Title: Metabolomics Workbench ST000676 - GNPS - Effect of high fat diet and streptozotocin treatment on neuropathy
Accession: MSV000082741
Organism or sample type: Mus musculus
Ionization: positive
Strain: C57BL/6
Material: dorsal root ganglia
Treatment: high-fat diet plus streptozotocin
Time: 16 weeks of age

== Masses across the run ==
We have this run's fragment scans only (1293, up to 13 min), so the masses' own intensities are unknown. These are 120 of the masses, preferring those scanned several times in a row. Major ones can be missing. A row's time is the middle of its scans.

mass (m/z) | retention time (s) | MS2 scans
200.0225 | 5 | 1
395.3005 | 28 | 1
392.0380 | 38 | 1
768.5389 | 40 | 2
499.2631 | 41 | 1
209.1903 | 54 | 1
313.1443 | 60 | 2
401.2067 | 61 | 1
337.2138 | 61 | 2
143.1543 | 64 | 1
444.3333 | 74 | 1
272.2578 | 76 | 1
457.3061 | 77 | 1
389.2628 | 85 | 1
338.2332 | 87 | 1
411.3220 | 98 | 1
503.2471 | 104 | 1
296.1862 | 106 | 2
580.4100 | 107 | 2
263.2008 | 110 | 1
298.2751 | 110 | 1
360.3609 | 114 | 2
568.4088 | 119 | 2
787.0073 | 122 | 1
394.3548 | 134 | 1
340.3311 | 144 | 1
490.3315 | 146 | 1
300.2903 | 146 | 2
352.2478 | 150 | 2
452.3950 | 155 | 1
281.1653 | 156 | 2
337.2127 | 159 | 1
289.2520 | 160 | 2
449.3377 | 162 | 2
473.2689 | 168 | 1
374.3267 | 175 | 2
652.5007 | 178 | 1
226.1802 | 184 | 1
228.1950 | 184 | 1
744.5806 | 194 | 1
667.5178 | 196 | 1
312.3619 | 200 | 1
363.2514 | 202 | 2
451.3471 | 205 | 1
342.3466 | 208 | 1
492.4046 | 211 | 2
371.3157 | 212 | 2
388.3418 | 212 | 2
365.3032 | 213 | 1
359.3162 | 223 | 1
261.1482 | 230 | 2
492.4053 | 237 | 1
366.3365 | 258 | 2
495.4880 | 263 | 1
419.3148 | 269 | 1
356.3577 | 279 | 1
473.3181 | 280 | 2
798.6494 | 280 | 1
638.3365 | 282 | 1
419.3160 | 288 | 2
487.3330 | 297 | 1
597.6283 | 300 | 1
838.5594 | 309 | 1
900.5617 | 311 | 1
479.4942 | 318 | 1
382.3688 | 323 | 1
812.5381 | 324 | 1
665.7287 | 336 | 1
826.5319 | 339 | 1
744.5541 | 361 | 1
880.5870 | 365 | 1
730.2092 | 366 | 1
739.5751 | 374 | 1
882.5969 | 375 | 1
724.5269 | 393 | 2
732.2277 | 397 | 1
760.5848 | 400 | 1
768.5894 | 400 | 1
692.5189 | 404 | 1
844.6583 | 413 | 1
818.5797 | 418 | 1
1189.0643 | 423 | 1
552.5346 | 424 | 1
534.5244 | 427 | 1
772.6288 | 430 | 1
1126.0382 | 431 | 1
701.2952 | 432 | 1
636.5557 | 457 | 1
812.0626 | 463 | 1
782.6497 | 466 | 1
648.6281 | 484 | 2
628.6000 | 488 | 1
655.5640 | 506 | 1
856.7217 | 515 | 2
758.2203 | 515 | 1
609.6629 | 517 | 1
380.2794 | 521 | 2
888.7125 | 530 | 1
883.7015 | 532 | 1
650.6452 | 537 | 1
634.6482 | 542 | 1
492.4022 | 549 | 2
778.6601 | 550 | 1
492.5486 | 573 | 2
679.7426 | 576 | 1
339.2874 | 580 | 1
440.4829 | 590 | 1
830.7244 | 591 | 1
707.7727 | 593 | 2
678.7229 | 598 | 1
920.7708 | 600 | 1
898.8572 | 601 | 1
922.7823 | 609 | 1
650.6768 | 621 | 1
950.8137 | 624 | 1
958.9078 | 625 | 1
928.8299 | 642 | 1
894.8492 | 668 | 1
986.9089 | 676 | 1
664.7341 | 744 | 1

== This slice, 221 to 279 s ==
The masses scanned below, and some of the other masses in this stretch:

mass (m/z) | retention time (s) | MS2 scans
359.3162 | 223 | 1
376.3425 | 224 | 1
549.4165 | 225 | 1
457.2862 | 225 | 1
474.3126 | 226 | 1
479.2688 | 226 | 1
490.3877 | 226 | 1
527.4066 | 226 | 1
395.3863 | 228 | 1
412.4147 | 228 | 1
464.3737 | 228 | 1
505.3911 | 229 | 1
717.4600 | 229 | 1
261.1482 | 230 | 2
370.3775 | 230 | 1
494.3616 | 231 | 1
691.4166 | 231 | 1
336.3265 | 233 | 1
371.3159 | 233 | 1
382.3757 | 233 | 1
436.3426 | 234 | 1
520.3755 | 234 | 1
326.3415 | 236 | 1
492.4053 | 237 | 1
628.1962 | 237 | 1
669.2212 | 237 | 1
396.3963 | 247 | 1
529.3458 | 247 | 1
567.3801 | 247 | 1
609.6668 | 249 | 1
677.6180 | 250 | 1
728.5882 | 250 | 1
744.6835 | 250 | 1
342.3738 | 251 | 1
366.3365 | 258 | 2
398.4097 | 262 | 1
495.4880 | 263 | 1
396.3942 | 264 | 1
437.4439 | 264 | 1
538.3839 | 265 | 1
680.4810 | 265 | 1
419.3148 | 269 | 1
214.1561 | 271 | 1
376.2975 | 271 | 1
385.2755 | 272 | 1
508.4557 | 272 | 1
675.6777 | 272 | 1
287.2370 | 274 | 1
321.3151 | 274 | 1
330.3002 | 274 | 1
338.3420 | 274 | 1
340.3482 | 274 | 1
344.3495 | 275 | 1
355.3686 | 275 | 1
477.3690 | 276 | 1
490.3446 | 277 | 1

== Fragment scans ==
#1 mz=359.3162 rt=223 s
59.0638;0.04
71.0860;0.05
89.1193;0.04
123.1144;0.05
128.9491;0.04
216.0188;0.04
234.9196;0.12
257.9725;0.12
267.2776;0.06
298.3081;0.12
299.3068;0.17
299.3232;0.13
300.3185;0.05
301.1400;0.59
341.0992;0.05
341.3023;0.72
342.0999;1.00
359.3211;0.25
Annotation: Best ion formula, uncertain: C21H43O4+.

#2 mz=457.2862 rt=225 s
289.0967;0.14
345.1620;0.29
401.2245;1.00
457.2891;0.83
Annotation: Likely formula C28H41O3P ([M+H]+, ion C28H42O3P+).
Candidates for C28H41O3P [M+H]+, with the chance of each: CC(C)(C)c1cc(C(C)(C)C)c2op(O)oc3c(C(C)(C)C)cc(C(C)(C)C)cc3c2c1 (0.27) | none of these (0.73)
Assigned peaks: m/z 345.1620 C20H26O3P+ | m/z 401.2245 C24H34O3P+ (loss of C4H8) | m/z 457.2891 C28H42O3P+ precursor

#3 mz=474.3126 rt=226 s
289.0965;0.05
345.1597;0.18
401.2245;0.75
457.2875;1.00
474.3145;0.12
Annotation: Comes out with scan 2, and the two masses fit one molecule, C28H41O3P, as [M+H]+ there and [M+NH4]+ here. That would make the ion C28H45NO3P+.
Assigned peaks: m/z 401.2245 C24H34O3P+ (loss of C4H11N) | m/z 457.2875 C28H42O3P+ (loss of NH3) | m/z 474.3145 C28H45NO3P+ precursor

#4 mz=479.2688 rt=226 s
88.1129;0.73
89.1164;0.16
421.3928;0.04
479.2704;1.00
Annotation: Appears at about the same time as scan 2, and together they fit one molecule, C28H41O3P, as [M+H]+ there and [M+Na]+ here. So this ion is probably C28H41NaO3P+.

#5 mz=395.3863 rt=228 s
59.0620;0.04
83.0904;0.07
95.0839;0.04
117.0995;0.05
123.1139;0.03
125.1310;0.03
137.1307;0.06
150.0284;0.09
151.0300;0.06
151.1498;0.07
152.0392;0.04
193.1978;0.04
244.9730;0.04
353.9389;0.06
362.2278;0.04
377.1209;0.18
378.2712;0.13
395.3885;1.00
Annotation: Best ion formula, uncertain: C26H51O2+. This scan alone may not settle the call.

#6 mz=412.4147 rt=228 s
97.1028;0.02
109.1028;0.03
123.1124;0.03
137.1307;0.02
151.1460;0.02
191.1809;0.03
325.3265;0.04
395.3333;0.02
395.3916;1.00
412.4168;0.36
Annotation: Best ion formula, uncertain: C26H54NO2+. Another ion of the same compound would help confirm this.

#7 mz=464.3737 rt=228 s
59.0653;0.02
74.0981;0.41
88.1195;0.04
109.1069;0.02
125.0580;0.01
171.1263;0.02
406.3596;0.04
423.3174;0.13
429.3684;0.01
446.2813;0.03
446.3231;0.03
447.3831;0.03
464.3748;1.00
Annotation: Best ion formula, uncertain: C28H50NO4+. This scan alone may not settle the call.

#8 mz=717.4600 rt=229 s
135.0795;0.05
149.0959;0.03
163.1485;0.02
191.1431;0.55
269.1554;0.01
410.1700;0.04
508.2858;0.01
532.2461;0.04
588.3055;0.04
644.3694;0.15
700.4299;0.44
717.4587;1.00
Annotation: [M+NH4]+ of C42H57N3O6; best candidate, uncertain: Antioxidant TH-1790, Cc1cc(C(C)(C)C)c(O)c(C)c1Cn1c(=O)n(Cc2c(C)cc(C(C)(C)C)c(O)c2C)c(=O)n(Cc2c(C)cc(C(C)(C)C)c(O)c2C)c1=O. Likely class: Benzene and substituted derivatives.
Candidates for C42H57N3O6 [M+NH4]+, with the chance of each: Antioxidant TH-1790, Cc1cc(C(C)(C)C)c(O)c(C)c1Cn1c(=O)n(Cc2c(C)cc(C(C)(C)C)c(O)c2C)c(=O)n(Cc2c(C)cc(C(C)(C)C)c(O)c2C)c1=O (0.65) | none of these (0.35)
Assigned peaks: m/z 149.0959 C10H13O+ | m/z 191.1431 C13H19O+ | m/z 410.1700 C22H24N3O5+ | m/z 532.2461 C30H34N3O6+ | m/z 588.3055 C34H42N3O6+ | m/z 644.3694 C38H50N3O6+ (loss of C4H11N) | m/z 700.4299 C42H58N3O6+ (loss of NH3) | m/z 717.4587 C42H61N4O6+ precursor

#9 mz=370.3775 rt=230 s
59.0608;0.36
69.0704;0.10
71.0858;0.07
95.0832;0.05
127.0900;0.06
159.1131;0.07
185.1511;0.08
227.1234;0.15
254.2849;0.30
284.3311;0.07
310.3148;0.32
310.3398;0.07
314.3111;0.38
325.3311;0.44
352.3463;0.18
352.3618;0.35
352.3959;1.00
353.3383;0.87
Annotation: Low-mass fragments fit 159.1131 C7H15N2O2+, 71.0858 C5H11+, 69.0704 C5H9+, 59.0608 C2H7N2+.

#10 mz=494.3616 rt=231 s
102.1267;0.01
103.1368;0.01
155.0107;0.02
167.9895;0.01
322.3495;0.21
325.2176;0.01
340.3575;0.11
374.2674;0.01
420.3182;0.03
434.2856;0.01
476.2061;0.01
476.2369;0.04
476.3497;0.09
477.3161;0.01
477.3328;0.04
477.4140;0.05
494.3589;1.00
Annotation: Best ion formula, uncertain: C25H53NO6P+. This scan alone may not settle the call.

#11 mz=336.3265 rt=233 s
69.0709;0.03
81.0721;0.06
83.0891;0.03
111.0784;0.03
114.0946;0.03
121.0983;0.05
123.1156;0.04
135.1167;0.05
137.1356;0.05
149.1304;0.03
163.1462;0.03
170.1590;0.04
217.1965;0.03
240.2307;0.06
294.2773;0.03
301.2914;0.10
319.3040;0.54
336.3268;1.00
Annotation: Ion formula C22H42NO+; adduct and structure open. This scan alone may not settle the call.

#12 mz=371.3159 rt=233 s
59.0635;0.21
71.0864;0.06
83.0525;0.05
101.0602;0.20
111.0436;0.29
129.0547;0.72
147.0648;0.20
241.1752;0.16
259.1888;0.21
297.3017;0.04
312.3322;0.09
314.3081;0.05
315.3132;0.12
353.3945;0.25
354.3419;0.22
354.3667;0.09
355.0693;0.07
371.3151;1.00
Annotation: [M+H]+ of C22H42O4; best candidate, uncertain: Di(2-ethylhexyl) adipate, CCCCC(CC)COC(=O)CCCCC(=O)OCC(CC)CCCC. This scan alone may not settle the call.
Candidates for C22H42O4 [M+H]+, with the chance of each: Di(2-ethylhexyl) adipate, CCCCC(CC)COC(=O)CCCCC(=O)OCC(CC)CCCC (0.50) | Dioctyl adipate, CCCCCCCCOC(=O)CCCCC(=O)OCCCCCCCC (0.11) | none of these (0.39)
Assigned peaks: m/z 71.0864 C5H11+ | m/z 101.0602 C5H9O2+ | m/z 111.0436 C6H7O2+ | m/z 129.0547 C6H9O3+ | m/z 147.0648 C6H11O4+ | m/z 371.3151 C22H43O4+ precursor

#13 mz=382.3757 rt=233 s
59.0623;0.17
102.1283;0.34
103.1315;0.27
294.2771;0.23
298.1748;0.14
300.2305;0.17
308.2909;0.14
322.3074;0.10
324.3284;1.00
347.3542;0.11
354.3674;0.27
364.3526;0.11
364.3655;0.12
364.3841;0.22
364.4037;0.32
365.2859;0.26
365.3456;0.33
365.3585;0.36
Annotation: Precursor loses H2O to 364.3655. Low-mass fragments fit 102.1283 C6H16N+.

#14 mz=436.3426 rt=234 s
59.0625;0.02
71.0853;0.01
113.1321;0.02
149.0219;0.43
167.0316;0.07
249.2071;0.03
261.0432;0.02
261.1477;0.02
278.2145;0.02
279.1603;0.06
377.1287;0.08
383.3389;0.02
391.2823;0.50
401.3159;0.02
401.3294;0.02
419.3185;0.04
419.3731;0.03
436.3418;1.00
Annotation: Best ion formula, uncertain: C26H46NO4+. Another ion of the same compound would help confirm this.

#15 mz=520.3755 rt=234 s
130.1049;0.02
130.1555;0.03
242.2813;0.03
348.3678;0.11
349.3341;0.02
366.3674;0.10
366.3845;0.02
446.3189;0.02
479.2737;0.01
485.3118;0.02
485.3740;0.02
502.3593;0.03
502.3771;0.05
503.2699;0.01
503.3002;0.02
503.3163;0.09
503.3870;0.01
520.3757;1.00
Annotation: Best ion formula, uncertain: C27H55NO6P+. This scan alone may not settle the call.

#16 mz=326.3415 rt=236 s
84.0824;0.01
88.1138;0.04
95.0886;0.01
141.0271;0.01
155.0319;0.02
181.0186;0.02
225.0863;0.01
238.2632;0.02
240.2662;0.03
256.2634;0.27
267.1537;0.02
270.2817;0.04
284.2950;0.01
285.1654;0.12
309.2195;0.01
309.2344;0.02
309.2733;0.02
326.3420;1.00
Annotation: Likely formula C21H43NO ([M+H]+, ion C21H44NO+). This scan alone may not settle the call.
Candidates for C21H43NO [M+H]+, with the chance of each: N-(3-methylbutyl)hexadecanamide, CCCCCCCCCCCCCCCC(=O)NCCC(C)C (0.11) | none of these (0.89)
Assigned peaks: m/z 256.2634 C16H34NO+ (loss of C5H10) | m/z 284.2950 C18H38NO+ (loss of C3H6) | m/z 326.3420 C21H44NO+ precursor

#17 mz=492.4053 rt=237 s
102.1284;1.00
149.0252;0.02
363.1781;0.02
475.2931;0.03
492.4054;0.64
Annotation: Best ion formula, uncertain: C30H54NO4+. This scan alone may not settle the call.
Assigned peaks: m/z 102.1284 C6H16N+ | m/z 492.4054 C30H54NO4+ precursor

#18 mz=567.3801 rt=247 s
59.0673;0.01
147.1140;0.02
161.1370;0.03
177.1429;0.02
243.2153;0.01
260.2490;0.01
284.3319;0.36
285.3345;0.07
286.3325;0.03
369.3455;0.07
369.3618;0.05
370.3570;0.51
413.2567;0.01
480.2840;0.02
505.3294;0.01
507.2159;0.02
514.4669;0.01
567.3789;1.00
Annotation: Likely formula C29H56N2O5S ([M+Na]+, ion C29H56N2NaO5S+). Another ion of the same compound would help confirm this.
Assigned peaks: m/z 284.3319 C19H42N+ | m/z 567.3789 C29H56N2NaO5S+ precursor

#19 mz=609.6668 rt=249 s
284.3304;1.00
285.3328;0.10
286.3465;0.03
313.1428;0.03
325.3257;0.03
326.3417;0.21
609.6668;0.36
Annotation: Candidate ion formulas, none certain: C40H85N2O+ 0.25.

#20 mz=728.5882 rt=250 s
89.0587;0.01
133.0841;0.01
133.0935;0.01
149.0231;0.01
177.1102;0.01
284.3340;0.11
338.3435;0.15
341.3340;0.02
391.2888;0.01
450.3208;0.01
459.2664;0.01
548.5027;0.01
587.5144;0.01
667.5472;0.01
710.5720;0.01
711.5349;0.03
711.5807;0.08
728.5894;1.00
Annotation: Best ion formula, uncertain: C38H82NO11+. This spectrum alone may not be enough to confirm it.

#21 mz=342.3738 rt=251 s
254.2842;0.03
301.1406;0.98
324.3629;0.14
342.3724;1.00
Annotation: Best ion formula, uncertain: C22H48NO+.

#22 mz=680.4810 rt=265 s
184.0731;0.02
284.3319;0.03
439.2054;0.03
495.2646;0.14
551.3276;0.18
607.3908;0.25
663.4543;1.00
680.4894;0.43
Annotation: Likely Tris(2,4-di-tert-butylphenyl)phosphate, CC(C)(C)c1ccc(OP(=O)(Oc2ccc(C(C)(C)C)cc2C(C)(C)C)Oc2ccc(C(C)(C)C)cc2C(C)(C)C)c(C(C)(C)C)c1 or a close isomer (C42H63O4P, [M+NH4]+).
Candidates for C42H63O4P [M+NH4]+, with the chance of each: Tris(2,4-di-tert-butylphenyl)phosphate, CC(C)(C)c1ccc(OP(=O)(Oc2ccc(C(C)(C)C)cc2C(C)(C)C)Oc2ccc(C(C)(C)C)cc2C(C)(C)C)c(C(C)(C)C)c1 (0.36) | none of these (0.64)
Assigned peaks: m/z 495.2646 C30H40O4P+ | m/z 551.3276 C34H48O4P+ | m/z 607.3908 C38H56O4P+ (loss of C4H11N) | m/z 663.4543 C42H64O4P+ (loss of NH3)

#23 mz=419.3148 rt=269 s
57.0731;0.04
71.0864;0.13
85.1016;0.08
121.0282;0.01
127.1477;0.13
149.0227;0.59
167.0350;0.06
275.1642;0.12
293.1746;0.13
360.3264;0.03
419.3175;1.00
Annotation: Likely Diisononyl phthalate, CC(C)CCCCCCOC(=O)c1ccccc1C(=O)OCCCCCCC(C)C or a close isomer (C26H42O4, [M+H]+).
Assigned peaks: m/z 71.0864 C5H11+ | m/z 85.1016 C6H13+ | m/z 127.1477 C9H19+ | m/z 149.0227 C8H5O3+ | m/z 167.0350 C8H7O4+ | m/z 275.1642 C17H23O3+ | m/z 293.1746 C17H25O4+ | m/z 419.3175 C26H43O4+ precursor

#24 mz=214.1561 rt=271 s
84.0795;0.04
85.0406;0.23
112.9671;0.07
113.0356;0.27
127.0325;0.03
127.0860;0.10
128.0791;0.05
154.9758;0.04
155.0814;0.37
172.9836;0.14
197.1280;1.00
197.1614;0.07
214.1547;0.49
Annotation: Best ion formula, uncertain: C10H20N3O2+.
Assigned peaks: m/z 85.0406 C3H5N2O+ | m/z 113.0356 C4H5N2O2+ | m/z 127.0860 C6H11N2O+ (loss of C4H9NO) | m/z 155.0814 C7H11N2O2+ (loss of C3H9N) | m/z 197.1280 C10H17N2O2+ (loss of NH3) | m/z 214.1547 C10H20N3O2+ precursor

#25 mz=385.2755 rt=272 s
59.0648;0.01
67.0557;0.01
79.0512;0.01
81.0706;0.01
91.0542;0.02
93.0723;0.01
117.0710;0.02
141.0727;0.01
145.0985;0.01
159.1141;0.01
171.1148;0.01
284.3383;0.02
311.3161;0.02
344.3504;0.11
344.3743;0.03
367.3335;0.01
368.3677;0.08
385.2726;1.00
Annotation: Best ion formula, uncertain: C25H37O3+. This scan alone may not settle the call.

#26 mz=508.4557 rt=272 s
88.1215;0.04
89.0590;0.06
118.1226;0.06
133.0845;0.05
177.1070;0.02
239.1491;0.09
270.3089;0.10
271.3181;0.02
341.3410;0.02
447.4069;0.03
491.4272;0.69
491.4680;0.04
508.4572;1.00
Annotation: Low-mass fragments fit 118.1226 C6H16NO+, 89.0590 C4H9O2+.

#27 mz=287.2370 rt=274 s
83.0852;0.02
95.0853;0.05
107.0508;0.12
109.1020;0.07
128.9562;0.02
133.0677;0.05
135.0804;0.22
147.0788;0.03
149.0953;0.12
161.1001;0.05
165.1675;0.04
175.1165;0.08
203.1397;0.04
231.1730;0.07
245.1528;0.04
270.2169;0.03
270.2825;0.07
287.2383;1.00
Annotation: Ion formula C20H31O+; adduct and structure open. This scan alone may not settle the call.

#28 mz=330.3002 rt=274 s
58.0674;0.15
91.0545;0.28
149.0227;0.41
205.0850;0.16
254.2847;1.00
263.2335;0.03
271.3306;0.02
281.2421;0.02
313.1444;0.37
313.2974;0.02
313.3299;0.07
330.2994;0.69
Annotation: Best ion formula, uncertain: C19H40NO3+.
Assigned peaks: m/z 91.0545 C7H7+ | m/z 254.2847 C17H36N+ (loss of C2H4O3) | m/z 330.2994 C19H40NO3+ precursor

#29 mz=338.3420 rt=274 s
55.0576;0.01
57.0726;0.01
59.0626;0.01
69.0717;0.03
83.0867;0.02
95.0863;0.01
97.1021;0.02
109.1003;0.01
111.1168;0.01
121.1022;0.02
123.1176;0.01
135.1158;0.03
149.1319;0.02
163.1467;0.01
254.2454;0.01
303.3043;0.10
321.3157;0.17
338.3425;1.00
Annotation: Ion formula C22H44NO+; adduct and structure open. This scan alone may not settle the call.
Assigned peaks: m/z 95.0863 C7H11+ | m/z 97.1021 C7H13+ | m/z 109.1003 C8H13+ | m/z 111.1168 C8H15+ | m/z 121.1022 C9H13+ | m/z 123.1176 C9H15+ | m/z 149.1319 C11H17+ | m/z 303.3043 C22H39+ (loss of H2O + NH3) | m/z 321.3157 C22H41O+ (loss of NH3) | m/z 338.3425 C22H44NO+ precursor

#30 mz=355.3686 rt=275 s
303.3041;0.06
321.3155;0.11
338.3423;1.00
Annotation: Best ion formula, uncertain: C22H47N2O+.
Assigned peaks: m/z 338.3423 C22H44NO+ (loss of NH3)

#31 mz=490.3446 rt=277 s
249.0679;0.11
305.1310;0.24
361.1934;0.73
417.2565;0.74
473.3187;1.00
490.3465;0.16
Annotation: Best ion formula, uncertain: C29H49NO3P+. Likely class: Benzene and substituted derivatives.
Assigned peaks: m/z 249.0679 C13H14O3P+ | m/z 305.1310 C17H22O3P+ | m/z 361.1934 C21H30O3P+ | m/z 417.2565 C25H38O3P+ (loss of C4H11N) | m/z 473.3187 C29H46O3P+ (loss of NH3) | m/z 490.3465 C29H49NO3P+ precursor

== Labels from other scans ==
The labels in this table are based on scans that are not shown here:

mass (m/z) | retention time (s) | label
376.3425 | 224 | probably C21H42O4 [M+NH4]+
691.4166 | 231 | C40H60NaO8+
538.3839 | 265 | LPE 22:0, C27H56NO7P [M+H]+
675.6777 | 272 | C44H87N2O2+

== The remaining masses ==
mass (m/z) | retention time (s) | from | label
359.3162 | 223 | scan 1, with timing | probably [M+H]+ of the molecule that gives 376.3425 (C21H42O4)
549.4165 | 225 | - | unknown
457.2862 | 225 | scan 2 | probably C28H41O3P [M+H]+
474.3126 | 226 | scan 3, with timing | probably [M+NH4]+ of the molecule that gives 457.2862 (C28H41O3P)
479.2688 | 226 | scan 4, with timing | probably [M+Na]+ of the molecule that gives 457.2862 (C28H41O3P)
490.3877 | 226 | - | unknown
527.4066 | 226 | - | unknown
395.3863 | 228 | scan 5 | tentatively C26H51O2+
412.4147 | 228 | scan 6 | tentatively C26H54NO2+
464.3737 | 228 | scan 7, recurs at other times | tentatively C28H50NO4+ (perhaps background, or a peak's tail)
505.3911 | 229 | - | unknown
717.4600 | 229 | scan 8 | tentatively Antioxidant TH-1790, C42H57N3O6 [M+NH4]+, usually a lab contaminant
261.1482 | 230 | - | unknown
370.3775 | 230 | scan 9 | unknown
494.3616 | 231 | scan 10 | tentatively C25H53NO6P+
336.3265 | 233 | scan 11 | probably C22H42NO+
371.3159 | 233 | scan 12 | tentatively Di(2-ethylhexyl) adipate, C22H42O4 [M+H]+, usually a lab contaminant
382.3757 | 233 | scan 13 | unknown
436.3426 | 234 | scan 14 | tentatively C26H46NO4+
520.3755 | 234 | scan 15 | tentatively C27H55NO6P+
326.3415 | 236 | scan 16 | probably C21H43NO [M+H]+
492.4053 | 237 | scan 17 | tentatively C30H54NO4+
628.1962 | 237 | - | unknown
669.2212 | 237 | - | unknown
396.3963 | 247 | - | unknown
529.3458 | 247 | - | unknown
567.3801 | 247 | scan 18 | probably C29H56N2O5S [M+Na]+
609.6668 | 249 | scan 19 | unknown
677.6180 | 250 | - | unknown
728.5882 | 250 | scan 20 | tentatively C38H82NO11+
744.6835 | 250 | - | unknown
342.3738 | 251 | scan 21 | tentatively C22H48NO+
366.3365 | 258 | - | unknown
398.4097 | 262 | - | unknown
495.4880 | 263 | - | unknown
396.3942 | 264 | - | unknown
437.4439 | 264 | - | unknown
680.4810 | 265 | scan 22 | likely Tris(2,4-di-tert-butylphenyl)phosphate or an isomer, C42H63O4P [M+NH4]+, usually a lab contaminant
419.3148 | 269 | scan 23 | likely Diisononyl phthalate or an isomer, C26H42O4 [M+H]+, usually a lab contaminant
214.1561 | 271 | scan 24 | tentatively C10H20N3O2+
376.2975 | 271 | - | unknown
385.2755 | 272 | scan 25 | tentatively C25H37O3+
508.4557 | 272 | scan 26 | unknown
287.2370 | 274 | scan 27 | probably C20H31O+
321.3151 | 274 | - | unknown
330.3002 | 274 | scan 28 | tentatively C19H40NO3+
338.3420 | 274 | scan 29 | probably C22H44NO+
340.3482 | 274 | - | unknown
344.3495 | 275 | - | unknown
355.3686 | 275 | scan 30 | tentatively C22H47N2O+
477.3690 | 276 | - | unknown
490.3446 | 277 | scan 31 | tentatively C29H49NO3P+

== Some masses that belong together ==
- At 224 s, 2 masses probably come from one molecule, C21H42O4: 376.3425 [M+NH4]+ and 359.3162 [M+H]+.
- At 225 s, 3 masses probably come from one molecule, C28H41O3P: 457.2862 [M+H]+, 479.2688 [M+Na]+ and 474.3126 [M+NH4]+.